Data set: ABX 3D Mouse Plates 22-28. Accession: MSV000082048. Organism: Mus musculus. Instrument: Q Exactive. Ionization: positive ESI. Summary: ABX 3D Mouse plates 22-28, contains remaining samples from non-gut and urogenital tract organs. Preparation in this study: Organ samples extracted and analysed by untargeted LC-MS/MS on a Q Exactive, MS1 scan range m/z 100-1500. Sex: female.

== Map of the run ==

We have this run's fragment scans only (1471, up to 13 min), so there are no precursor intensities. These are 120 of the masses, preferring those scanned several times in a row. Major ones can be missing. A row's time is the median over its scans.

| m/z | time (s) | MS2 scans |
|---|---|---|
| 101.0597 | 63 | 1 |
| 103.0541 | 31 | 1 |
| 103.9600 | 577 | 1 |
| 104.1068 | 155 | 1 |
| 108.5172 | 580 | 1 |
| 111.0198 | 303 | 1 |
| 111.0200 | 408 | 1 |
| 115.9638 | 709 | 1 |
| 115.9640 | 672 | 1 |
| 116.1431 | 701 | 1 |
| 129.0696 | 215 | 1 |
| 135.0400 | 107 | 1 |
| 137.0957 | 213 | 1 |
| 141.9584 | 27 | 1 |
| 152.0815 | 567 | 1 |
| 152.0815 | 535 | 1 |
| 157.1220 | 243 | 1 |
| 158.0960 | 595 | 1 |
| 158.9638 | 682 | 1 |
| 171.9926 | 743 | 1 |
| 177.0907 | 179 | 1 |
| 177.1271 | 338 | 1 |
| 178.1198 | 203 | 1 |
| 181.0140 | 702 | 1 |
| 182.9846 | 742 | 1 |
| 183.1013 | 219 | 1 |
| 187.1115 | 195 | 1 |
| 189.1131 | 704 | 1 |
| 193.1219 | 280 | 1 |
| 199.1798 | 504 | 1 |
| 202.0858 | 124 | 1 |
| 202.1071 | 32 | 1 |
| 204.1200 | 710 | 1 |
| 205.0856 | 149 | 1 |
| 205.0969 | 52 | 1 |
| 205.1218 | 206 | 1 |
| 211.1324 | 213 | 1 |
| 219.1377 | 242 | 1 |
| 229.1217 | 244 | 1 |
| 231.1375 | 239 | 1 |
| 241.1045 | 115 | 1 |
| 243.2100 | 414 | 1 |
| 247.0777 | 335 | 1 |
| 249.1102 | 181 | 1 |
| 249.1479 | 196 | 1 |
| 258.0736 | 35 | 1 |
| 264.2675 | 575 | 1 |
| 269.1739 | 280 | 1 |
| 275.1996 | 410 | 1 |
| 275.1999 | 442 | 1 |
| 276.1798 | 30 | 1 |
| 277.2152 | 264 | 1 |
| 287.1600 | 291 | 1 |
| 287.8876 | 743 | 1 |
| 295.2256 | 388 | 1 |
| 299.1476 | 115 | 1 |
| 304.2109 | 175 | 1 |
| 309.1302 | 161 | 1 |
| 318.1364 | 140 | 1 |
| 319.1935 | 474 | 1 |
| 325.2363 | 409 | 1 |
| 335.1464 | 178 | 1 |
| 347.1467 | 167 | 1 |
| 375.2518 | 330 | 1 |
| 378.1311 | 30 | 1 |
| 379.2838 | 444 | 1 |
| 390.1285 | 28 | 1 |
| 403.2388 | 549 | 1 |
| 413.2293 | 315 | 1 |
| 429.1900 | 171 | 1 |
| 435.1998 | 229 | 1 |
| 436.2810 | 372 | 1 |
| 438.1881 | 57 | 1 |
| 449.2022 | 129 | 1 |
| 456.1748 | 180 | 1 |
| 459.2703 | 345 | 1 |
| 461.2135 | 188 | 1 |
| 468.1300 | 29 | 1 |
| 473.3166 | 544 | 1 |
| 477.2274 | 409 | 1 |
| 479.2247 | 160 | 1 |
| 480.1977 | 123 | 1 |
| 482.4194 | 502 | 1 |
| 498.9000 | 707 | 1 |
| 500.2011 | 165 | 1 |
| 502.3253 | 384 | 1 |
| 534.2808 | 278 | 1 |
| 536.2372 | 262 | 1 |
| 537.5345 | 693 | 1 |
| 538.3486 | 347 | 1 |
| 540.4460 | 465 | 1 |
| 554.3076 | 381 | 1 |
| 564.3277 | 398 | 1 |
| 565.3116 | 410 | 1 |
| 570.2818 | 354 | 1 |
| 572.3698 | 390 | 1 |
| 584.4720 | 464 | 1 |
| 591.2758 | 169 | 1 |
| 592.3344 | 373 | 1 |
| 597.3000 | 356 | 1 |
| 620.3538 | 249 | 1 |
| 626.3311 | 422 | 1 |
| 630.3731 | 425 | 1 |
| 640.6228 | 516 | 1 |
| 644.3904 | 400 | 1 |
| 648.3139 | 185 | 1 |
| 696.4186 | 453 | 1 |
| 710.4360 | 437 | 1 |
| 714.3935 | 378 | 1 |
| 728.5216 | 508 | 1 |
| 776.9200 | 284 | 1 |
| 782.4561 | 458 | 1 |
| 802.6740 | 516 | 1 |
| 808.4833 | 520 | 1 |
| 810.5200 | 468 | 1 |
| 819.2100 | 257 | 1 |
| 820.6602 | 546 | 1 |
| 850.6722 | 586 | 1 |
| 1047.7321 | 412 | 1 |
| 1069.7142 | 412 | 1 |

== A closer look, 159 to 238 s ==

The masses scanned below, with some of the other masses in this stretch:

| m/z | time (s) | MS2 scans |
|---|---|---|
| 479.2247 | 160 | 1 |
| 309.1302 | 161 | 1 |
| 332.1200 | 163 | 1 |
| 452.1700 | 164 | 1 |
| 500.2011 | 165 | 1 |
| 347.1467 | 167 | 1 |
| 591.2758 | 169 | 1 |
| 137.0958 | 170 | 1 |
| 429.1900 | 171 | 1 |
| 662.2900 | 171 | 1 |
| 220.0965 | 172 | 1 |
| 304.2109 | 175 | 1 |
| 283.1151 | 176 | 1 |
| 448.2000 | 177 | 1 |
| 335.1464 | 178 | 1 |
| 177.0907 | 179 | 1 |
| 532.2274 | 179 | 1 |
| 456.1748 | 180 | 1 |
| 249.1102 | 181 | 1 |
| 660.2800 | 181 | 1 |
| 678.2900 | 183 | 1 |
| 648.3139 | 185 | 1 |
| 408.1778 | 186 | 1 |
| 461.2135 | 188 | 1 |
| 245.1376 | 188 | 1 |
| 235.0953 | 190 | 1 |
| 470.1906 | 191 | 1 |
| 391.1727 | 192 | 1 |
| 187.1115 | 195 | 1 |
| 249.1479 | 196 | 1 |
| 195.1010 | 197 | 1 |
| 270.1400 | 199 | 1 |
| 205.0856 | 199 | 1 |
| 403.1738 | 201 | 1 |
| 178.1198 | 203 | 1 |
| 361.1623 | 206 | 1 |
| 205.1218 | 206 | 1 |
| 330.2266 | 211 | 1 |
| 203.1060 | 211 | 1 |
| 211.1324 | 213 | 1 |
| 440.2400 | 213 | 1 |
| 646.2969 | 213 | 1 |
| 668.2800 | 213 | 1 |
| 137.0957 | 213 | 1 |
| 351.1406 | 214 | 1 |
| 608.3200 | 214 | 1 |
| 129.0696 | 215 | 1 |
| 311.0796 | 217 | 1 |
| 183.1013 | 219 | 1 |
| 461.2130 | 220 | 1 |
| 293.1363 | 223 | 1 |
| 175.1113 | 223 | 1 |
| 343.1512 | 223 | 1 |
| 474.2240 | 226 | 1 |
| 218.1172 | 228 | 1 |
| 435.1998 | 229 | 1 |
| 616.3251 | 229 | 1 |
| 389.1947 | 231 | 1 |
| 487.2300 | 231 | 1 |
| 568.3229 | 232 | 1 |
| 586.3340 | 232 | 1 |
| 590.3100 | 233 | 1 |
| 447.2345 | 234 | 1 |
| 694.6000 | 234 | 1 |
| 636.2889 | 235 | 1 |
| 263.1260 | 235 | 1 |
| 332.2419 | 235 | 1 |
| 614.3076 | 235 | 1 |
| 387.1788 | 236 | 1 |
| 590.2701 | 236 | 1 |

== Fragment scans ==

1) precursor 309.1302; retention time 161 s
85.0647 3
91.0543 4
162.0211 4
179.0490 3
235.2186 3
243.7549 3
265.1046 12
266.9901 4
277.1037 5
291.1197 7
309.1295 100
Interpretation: Composition C14H22NaO6+; not identified further. Confidence 0.93.
Peaks: m/z 85.0647 C5H9O+; m/z 91.0543 C7H7+; m/z 265.1046 C12H18NaO5+ (loss of C2H4O); m/z 277.1037 C13H18NaO5+ (loss of CH4O); m/z 291.1197 C14H20NaO5+ (loss of H2O); m/z 309.1295 precursor

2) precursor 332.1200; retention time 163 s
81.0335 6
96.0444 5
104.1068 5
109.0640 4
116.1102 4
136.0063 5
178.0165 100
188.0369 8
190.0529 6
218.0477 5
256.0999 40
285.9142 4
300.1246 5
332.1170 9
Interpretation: By mass alone: 104.1068 C5H14NO+, 81.0335 C5H5O+. No formula scored well. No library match.

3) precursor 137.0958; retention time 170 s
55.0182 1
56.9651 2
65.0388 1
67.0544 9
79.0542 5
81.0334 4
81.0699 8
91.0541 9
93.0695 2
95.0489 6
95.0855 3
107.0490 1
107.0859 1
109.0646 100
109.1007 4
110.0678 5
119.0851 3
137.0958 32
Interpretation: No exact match. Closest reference: 2-Methyl-5-(prop-1-en-2-yl)cyclohex-3-enone, C=C(C)C1C=CC(C)C(=O)C1 ([M+H]+ 151.1117), shifted by -14.0157 (-CH2). Formula C9H12O, [M+H]+. Reads as one CH2 fewer (demethylated form or lower homolog). The formula is firmer than the structure.
Peaks: m/z 67.0544 C5H7+ (loss of C4H6O); m/z 79.0542 C6H7+ (loss of C3H6O); m/z 81.0334 C5H5O+ (loss of C4H8); m/z 81.0699 C6H9+ (loss of C3H4O); m/z 91.0541 C7H7+ (loss of C2H6O); m/z 93.0695 C7H9+ (loss of C2H4O); m/z 95.0489 C6H7O+ (loss of C3H6); m/z 95.0855 C7H11+ (loss of C2H2O); m/z 107.0490 C7H7O+ (loss of C2H6); m/z 107.0859 C8H11+ (loss of CH2O); m/z 109.0646 C7H9O+ (loss of C2H4); m/z 109.1007 C8H13+ (loss of CO); m/z 119.0851 C9H11+ (loss of H2O); m/z 137.0958 precursor

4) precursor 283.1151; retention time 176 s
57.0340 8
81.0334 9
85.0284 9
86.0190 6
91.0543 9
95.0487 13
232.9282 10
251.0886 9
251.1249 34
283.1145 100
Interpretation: Neutral losses: CH4O to 251.0886. By mass alone: 95.0487 C6H7O+, 91.0543 C7H7+, 85.0284 C4H5O2+, 81.0334 C5H5O+, 57.0340 C3H5O+. Possible markers: 91.0543 (benzyl or tropylium). No formula scored well. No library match.

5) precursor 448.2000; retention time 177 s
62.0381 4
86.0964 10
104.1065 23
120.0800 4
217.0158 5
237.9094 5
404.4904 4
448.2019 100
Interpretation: By mass alone: 120.0800 C8H10N+, 104.1065 C5H14NO+, 86.0964 C5H12N+. Possible markers: 120.0800 (phenylalanine immonium), 104.1065 (choline), 86.0964 (leucine or isoleucine immonium). No formula scored well. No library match.

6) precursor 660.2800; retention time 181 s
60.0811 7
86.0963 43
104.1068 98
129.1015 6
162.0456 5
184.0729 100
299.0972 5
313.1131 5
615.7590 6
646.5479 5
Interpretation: By mass alone: 104.1068 C5H14NO+, 86.0963 C5H12N+, 60.0811 C3H10N+. Possible markers: 104.1068 (choline). Tentative formulas, best first: C37H42NO10+ 0.14. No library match.

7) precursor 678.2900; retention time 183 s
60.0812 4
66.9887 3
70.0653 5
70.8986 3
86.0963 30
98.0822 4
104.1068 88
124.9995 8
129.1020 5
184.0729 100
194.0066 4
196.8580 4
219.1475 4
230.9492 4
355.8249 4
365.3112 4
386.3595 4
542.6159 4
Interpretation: By mass alone: 104.1068 C5H14NO+, 86.0963 C5H12N+, 70.0653 C4H8N+. Possible markers: 104.1068 (choline). No formula scored well. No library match.

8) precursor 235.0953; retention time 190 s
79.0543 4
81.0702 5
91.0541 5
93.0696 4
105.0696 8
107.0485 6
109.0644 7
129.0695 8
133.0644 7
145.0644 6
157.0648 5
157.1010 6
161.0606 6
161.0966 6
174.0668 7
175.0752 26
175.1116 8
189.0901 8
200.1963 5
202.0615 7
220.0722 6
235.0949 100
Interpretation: Composition C13H15O4+; not identified further. Confidence 0.98.
Peaks: m/z 79.0543 C6H7+; m/z 81.0702 C6H9+; m/z 91.0541 C7H7+; m/z 93.0696 C7H9+; m/z 105.0696 C8H9+; m/z 107.0485 C7H7O+; m/z 109.0644 C7H9O+; m/z 129.0695 C10H9+; m/z 133.0644 C9H9O+; m/z 145.0644 C10H9O+ (loss of C3H6O3); m/z 157.0648 C11H9O+ (loss of C2H6O3); m/z 157.1010 C12H13+ (loss of CH2O4); m/z 161.0966 C11H13O+ (loss of C2H2O3); m/z 174.0668 C11H10O2+•; m/z 175.0752 C11H11O2+ (loss of C2H4O2); m/z 189.0901 C12H13O2+ (loss of CH2O2); m/z 202.0615 C12H10O3+•; m/z 220.0722 C12H12O4+•; m/z 235.0949 precursor

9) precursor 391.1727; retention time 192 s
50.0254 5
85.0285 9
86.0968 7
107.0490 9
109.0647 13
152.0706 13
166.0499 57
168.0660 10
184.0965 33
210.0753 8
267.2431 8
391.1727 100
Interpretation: By mass alone: 152.0706 C8H10NO2+, 109.0647 C7H9O+, 107.0490 C7H7O+, 86.0968 C5H12N+, 85.0285 C4H5O2+. No formula scored well. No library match.

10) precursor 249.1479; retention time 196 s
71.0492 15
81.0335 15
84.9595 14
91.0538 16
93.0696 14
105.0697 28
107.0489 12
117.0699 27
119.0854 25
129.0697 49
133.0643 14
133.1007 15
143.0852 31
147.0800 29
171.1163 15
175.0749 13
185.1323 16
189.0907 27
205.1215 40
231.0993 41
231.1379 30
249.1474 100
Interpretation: Composition C15H21O3+; not identified further. Confidence 1.00.
Chance of each structure for C15H20O3 [M+H]+: parthenolide, C=C1C(=O)OC2C1CCC(C)=CCCC1(C)OC21 0.12; not listed 0.88
Peaks: m/z 71.0492 C4H7O+; m/z 81.0335 C5H5O+; m/z 91.0538 C7H7+; m/z 93.0696 C7H9+; m/z 105.0697 C8H9+; m/z 107.0489 C7H7O+; m/z 117.0699 C9H9+; m/z 119.0854 C9H11+; m/z 129.0697 C10H9+; m/z 133.0643 C9H9O+; m/z 133.1007 C10H13+; m/z 143.0852 C11H11+; m/z 147.0800 C10H11O+; m/z 171.1163 C13H15+ (loss of C2H6O3); m/z 175.0749 C11H11O2+ (loss of C4H10O); m/z 185.1323 C14H17+ (loss of CH2O2 + H2O); m/z 189.0907 C12H13O2+ (loss of C3H8O); m/z 205.1215 C13H17O2+ (loss of C2H4O); m/z 231.1379 C15H19O2+ (loss of H2O); m/z 249.1474 precursor

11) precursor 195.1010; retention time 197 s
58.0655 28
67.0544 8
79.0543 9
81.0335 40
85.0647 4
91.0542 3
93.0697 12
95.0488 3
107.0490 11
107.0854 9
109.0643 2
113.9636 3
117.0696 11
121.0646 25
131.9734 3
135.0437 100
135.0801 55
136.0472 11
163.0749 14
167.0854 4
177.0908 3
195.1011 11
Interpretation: Composition C11H15O3+; not identified further. Confidence 0.99.
Peaks: m/z 67.0544 C5H7+; m/z 79.0543 C6H7+; m/z 81.0335 C5H5O+; m/z 93.0697 C7H9+; m/z 107.0490 C7H7O+ (loss of C4H8O2); m/z 107.0854 C8H11+ (loss of C3H4O3); m/z 117.0696 C9H9+ (loss of C2H6O3); m/z 121.0646 C8H9O+ (loss of C3H6O2); m/z 135.0437 C8H7O2+ (loss of C3H8O); m/z 135.0801 C9H11O+ (loss of C2H4O2); m/z 163.0749 C10H11O2+ (loss of CH4O); m/z 195.1011 precursor

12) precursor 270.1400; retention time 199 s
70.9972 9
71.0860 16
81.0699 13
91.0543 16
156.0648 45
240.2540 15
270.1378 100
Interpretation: No formula scored well. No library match.

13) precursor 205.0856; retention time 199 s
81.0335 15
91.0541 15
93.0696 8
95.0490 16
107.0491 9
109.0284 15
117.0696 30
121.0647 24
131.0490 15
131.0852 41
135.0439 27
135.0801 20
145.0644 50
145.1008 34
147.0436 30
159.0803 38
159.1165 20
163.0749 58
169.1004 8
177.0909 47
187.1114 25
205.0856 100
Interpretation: Composition C12H13O3+; not identified further. Confidence 1.00.
Peaks: m/z 81.0335 C5H5O+; m/z 91.0541 C7H7+; m/z 93.0696 C7H9+; m/z 95.0490 C6H7O+; m/z 107.0491 C7H7O+ (loss of C5H6O2); m/z 109.0284 C6H5O2+ (loss of C6H8O); m/z 117.0696 C9H9+ (loss of C3H4O3); m/z 121.0647 C8H9O+ (loss of C4H4O2); m/z 131.0490 C9H7O+ (loss of C3H6O2); m/z 131.0852 C10H11+ (loss of C2H2O3); m/z 135.0439 C8H7O2+ (loss of C4H6O); m/z 135.0801 C9H11O+ (loss of C3H2O2); m/z 145.0644 C10H9O+ (loss of C2H4O2); m/z 147.0436 C9H7O2+ (loss of C3H6O); m/z 159.0803 C11H11O+ (loss of CH2O2); m/z 163.0749 C10H11O2+ (loss of C2H2O); m/z 177.0909 C11H13O2+ (loss of CO); m/z 205.0856 precursor

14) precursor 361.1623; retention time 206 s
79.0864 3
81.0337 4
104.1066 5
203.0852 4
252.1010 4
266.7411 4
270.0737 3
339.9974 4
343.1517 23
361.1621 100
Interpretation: Neutral losses: H2O to 343.1517. By mass alone: 104.1066 C5H14NO+, 81.0337 C5H5O+. Possible markers: 104.1066 (choline). Tentative formulas, best first: C19H22N4NaO2+ 0.13. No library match.

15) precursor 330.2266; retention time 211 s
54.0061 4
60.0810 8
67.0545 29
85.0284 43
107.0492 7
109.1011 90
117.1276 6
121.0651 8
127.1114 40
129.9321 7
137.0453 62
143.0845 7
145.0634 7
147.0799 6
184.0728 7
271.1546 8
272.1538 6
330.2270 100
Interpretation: Level 3: CAR 10:1;O | C17H31NO5 | [M+H]+.
Peaks: m/z 60.0810 C3H10N+; m/z 67.0545 C5H7+; m/z 85.0284 C4H5O2+; m/z 107.0492 C7H7O+; m/z 109.1011 C8H13+; m/z 117.1276 C7H17O+; m/z 121.0651 C8H9O+; m/z 127.1114 C8H15O+; m/z 143.0845 C11H11+; m/z 147.0799 C10H11O+; m/z 271.1546 C14H23O5+ (loss of C3H9N); m/z 330.2270 precursor

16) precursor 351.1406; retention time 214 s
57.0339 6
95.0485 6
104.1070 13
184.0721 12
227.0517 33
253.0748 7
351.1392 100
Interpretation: By mass alone: 104.1070 C5H14NO+, 57.0339 C3H5O+. Possible markers: 104.1070 (choline). No formula scored well. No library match.

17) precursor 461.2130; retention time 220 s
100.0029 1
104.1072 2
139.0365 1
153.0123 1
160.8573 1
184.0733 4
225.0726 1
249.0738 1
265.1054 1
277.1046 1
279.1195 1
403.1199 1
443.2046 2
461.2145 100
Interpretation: Level 4: C21H28N6O6 | [M+H]+.
Peaks: m/z 100.0029 C3H2NO3+; m/z 104.1072 C5H14NO+; m/z 225.0726 C7H9N6O3+; m/z 249.0738 C11H11N3O4+•; m/z 265.1054 C12H15N3O4+•; m/z 277.1046 C11H13N6O3+; m/z 279.1195 C11H15N6O3+; m/z 443.2046 C21H27N6O5+ (loss of H2O); m/z 461.2145 precursor

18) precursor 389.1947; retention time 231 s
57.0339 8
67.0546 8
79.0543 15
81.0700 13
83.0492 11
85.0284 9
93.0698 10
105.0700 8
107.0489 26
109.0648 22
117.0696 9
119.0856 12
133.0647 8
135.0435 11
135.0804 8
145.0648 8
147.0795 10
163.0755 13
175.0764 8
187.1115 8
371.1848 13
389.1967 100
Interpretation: Composition C22H29O6+; not identified further. Confidence 1.00.
Peaks: m/z 57.0339 C3H5O+; m/z 67.0546 C5H7+; m/z 79.0543 C6H7+; m/z 81.0700 C6H9+; m/z 83.0492 C5H7O+; m/z 85.0284 C4H5O2+; m/z 93.0698 C7H9+; m/z 105.0700 C8H9+; m/z 107.0489 C7H7O+; m/z 109.0648 C7H9O+; m/z 117.0696 C9H9+; m/z 119.0856 C9H11+; m/z 133.0647 C9H9O+; m/z 135.0435 C8H7O2+; m/z 135.0804 C9H11O+; m/z 145.0648 C10H9O+; m/z 147.0795 C10H11O+; m/z 163.0755 C10H11O2+; m/z 187.1115 C13H15O+; m/z 371.1848 C22H27O5+ (loss of H2O); m/z 389.1967 precursor

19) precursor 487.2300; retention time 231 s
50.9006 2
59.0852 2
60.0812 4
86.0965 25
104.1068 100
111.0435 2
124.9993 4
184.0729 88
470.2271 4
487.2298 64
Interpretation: By mass alone: 104.1068 C5H14NO+, 86.0965 C5H12N+. Possible markers: 104.1068 (choline). Tentative formulas, best first: C26H32N4NaO4+ 0.08. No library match.

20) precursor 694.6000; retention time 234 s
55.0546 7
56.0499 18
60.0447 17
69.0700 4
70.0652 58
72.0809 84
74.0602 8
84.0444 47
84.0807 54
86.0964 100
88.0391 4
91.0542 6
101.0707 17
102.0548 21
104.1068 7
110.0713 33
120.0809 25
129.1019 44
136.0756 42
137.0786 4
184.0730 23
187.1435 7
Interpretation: By mass alone: 136.0756 C8H10NO+, 129.1019 C6H13N2O+, 120.0809 C8H10N+, 110.0713 C5H8N3+, 104.1068 C5H14NO+, 102.0548 C4H8NO2+, 101.0707 C4H9N2O+, 91.0542 C7H7+, 86.0964 C5H12N+, 84.0807 C5H10N+, 84.0444 C4H6NO+, 74.0602 C3H8NO+, 72.0809 C4H10N+, 70.0652 C4H8N+, 60.0447 C2H6NO+, 56.0499 C3H6N+, 55.0546 C4H7+. Possible markers: 136.0756 (tyrosine immonium), 120.0809 (phenylalanine immonium), 110.0713 (histidine immonium). No formula scored well. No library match.

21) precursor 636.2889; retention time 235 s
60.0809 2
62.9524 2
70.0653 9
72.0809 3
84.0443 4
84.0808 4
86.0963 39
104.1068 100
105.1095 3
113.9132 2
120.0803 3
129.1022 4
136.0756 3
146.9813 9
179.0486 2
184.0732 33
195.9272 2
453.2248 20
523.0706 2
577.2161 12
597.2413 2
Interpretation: Ion formula probably C30H48NNaO10P+. This ion alone may not settle the call. Confidence 0.88.
Peaks: m/z 70.0653 C4H8N+; m/z 84.0443 C4H6NO+; m/z 84.0808 C5H10N+; m/z 86.0963 C5H12N+; m/z 104.1068 C5H14NO+; m/z 146.9813 C2H5NaO4P+; m/z 577.2161 C27H39NaO10P+ (loss of C3H9N)

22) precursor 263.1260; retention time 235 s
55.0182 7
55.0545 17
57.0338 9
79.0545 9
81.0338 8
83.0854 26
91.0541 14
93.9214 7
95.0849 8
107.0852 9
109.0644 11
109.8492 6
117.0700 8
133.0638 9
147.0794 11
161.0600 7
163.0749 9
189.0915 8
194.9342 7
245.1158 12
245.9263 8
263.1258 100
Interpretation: Tentatively Imiquimod, CC(C)Cn1cnc2c(N)nc3ccccc3c21 or a related isomer (C14H16N4, [M+Na]+). Confidence 0.56.
Chance of each structure for C14H16N4 [M+Na]+: Imiquimod, CC(C)Cn1cnc2c(N)nc3ccccc3c21 0.34; not listed 0.66
Peaks: m/z 55.0545 C4H7+; m/z 79.0545 C6H7+; m/z 83.0854 C6H11+; m/z 91.0541 C7H7+; m/z 95.0849 C7H11+; m/z 107.0852 C8H11+; m/z 117.0700 C9H9+; m/z 133.0638 C7H7N3+•; m/z 147.0794 C8H9N3+•; m/z 263.1258 precursor

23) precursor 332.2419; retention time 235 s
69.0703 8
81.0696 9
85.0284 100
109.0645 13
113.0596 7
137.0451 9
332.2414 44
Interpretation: Composition C17H34NO5+; not identified further. Confidence 0.95.
Peaks: m/z 69.0703 C5H9+; m/z 81.0696 C6H9+; m/z 85.0284 C4H5O2+; m/z 109.0645 C7H9O+; m/z 113.0596 C6H9O2+; m/z 137.0451 C4H9O5+; m/z 332.2414 precursor

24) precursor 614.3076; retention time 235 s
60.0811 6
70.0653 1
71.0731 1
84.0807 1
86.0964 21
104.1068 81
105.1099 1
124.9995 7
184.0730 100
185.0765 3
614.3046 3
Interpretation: Ion formula probably C30H49NO10P+. Confidence 0.90. Likely class: Glycerophospholipids.
Peaks: m/z 60.0811 C3H10N+; m/z 86.0964 C5H12N+; m/z 104.1068 C5H14NO+; m/z 124.9995 C2H6O4P+; m/z 184.0730 C5H15NO4P+; m/z 614.3046 precursor

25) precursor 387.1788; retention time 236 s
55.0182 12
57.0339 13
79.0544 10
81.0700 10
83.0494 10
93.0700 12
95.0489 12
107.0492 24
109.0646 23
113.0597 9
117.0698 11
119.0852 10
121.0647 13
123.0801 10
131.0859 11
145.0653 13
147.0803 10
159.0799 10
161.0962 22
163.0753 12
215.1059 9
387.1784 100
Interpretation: Composition C22H27O6+; not identified further. Confidence 0.99.
Peaks: m/z 55.0182 C3H3O+; m/z 57.0339 C3H5O+; m/z 79.0544 C6H7+; m/z 81.0700 C6H9+; m/z 83.0494 C5H7O+; m/z 93.0700 C7H9+; m/z 95.0489 C6H7O+; m/z 107.0492 C7H7O+; m/z 109.0646 C7H9O+; m/z 113.0597 C6H9O2+; m/z 117.0698 C9H9+; m/z 119.0852 C9H11+; m/z 121.0647 C8H9O+; m/z 123.0801 C8H11O+; m/z 131.0859 C10H11+; m/z 145.0653 C10H9O+; m/z 147.0803 C10H11O+; m/z 159.0799 C11H11O+; m/z 161.0962 C11H13O+; m/z 163.0753 C10H11O2+; m/z 215.1059 C14H15O2+; m/z 387.1784 precursor

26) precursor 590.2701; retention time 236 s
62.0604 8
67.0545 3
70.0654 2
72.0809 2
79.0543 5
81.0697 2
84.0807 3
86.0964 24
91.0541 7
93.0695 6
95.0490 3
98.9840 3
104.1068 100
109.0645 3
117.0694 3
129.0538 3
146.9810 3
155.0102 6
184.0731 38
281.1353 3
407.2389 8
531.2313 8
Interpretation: By mass alone: 104.1068 C5H14NO+, 93.0695 C7H9+, 91.0541 C7H7+, 86.0964 C5H12N+, 79.0543 C6H7+, 62.0604 C2H8NO+. Possible markers: 104.1068 (choline). No formula scored well. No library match.

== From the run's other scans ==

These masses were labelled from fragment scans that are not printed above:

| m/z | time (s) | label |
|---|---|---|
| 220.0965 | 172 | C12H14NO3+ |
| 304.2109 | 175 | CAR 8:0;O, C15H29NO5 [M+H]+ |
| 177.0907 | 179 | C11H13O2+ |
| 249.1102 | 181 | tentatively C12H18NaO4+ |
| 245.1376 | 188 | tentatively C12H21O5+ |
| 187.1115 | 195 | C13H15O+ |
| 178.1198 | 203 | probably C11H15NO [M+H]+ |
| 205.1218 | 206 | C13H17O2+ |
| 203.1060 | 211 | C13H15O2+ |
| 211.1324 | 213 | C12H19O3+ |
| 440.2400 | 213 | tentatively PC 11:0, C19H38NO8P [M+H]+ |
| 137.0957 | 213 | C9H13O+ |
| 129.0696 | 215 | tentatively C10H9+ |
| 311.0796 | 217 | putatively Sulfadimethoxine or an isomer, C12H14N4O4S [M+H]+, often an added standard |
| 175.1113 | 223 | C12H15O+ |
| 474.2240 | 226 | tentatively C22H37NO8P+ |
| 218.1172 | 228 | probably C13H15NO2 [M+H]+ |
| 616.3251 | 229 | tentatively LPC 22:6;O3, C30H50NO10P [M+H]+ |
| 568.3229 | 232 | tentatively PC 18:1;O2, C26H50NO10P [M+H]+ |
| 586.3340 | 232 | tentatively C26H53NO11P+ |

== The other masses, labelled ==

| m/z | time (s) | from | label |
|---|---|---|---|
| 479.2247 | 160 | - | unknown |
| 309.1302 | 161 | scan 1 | C14H22NaO6+ |
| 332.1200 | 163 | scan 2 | unknown |
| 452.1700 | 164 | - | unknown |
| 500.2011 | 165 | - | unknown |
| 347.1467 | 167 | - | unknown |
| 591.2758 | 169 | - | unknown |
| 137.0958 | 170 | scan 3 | probably C9H12O [M+H]+ |
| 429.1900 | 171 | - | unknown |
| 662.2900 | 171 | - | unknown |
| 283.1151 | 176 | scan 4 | unknown |
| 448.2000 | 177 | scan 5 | unknown |
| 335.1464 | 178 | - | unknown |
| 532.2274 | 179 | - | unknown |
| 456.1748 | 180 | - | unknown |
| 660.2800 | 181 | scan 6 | unknown |
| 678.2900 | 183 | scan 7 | unknown |
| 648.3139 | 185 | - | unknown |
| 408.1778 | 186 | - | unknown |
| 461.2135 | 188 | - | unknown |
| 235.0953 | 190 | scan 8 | C13H15O4+ |
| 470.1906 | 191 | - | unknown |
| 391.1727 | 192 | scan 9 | unknown |
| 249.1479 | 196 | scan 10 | C15H21O3+ |
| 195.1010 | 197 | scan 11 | C11H15O3+ |
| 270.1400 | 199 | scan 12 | unknown |
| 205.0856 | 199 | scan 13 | C12H13O3+ |
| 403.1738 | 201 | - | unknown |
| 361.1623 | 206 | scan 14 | unknown |
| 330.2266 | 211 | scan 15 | CAR 10:1;O, C17H31NO5 [M+H]+ |
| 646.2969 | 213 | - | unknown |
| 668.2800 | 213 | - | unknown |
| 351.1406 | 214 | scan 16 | unknown |
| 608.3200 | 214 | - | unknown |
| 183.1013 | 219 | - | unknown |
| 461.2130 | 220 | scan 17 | probably C21H28N6O6 [M+H]+ |
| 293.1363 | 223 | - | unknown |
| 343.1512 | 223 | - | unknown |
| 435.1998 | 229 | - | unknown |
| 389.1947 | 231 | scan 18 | C22H29O6+ |
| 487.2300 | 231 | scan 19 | unknown |
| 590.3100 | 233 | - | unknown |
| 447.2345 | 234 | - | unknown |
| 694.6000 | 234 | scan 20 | unknown |
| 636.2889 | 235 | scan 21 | tentatively C30H48NNaO10P+ |
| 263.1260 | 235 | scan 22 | tentatively Imiquimod or an isomer, C14H16N4 [M+Na]+ |
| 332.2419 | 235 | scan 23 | C17H34NO5+ |
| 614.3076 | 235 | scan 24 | tentatively C30H49NO10P+ |
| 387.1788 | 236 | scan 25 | C22H27O6+ |
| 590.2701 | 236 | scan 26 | unknown |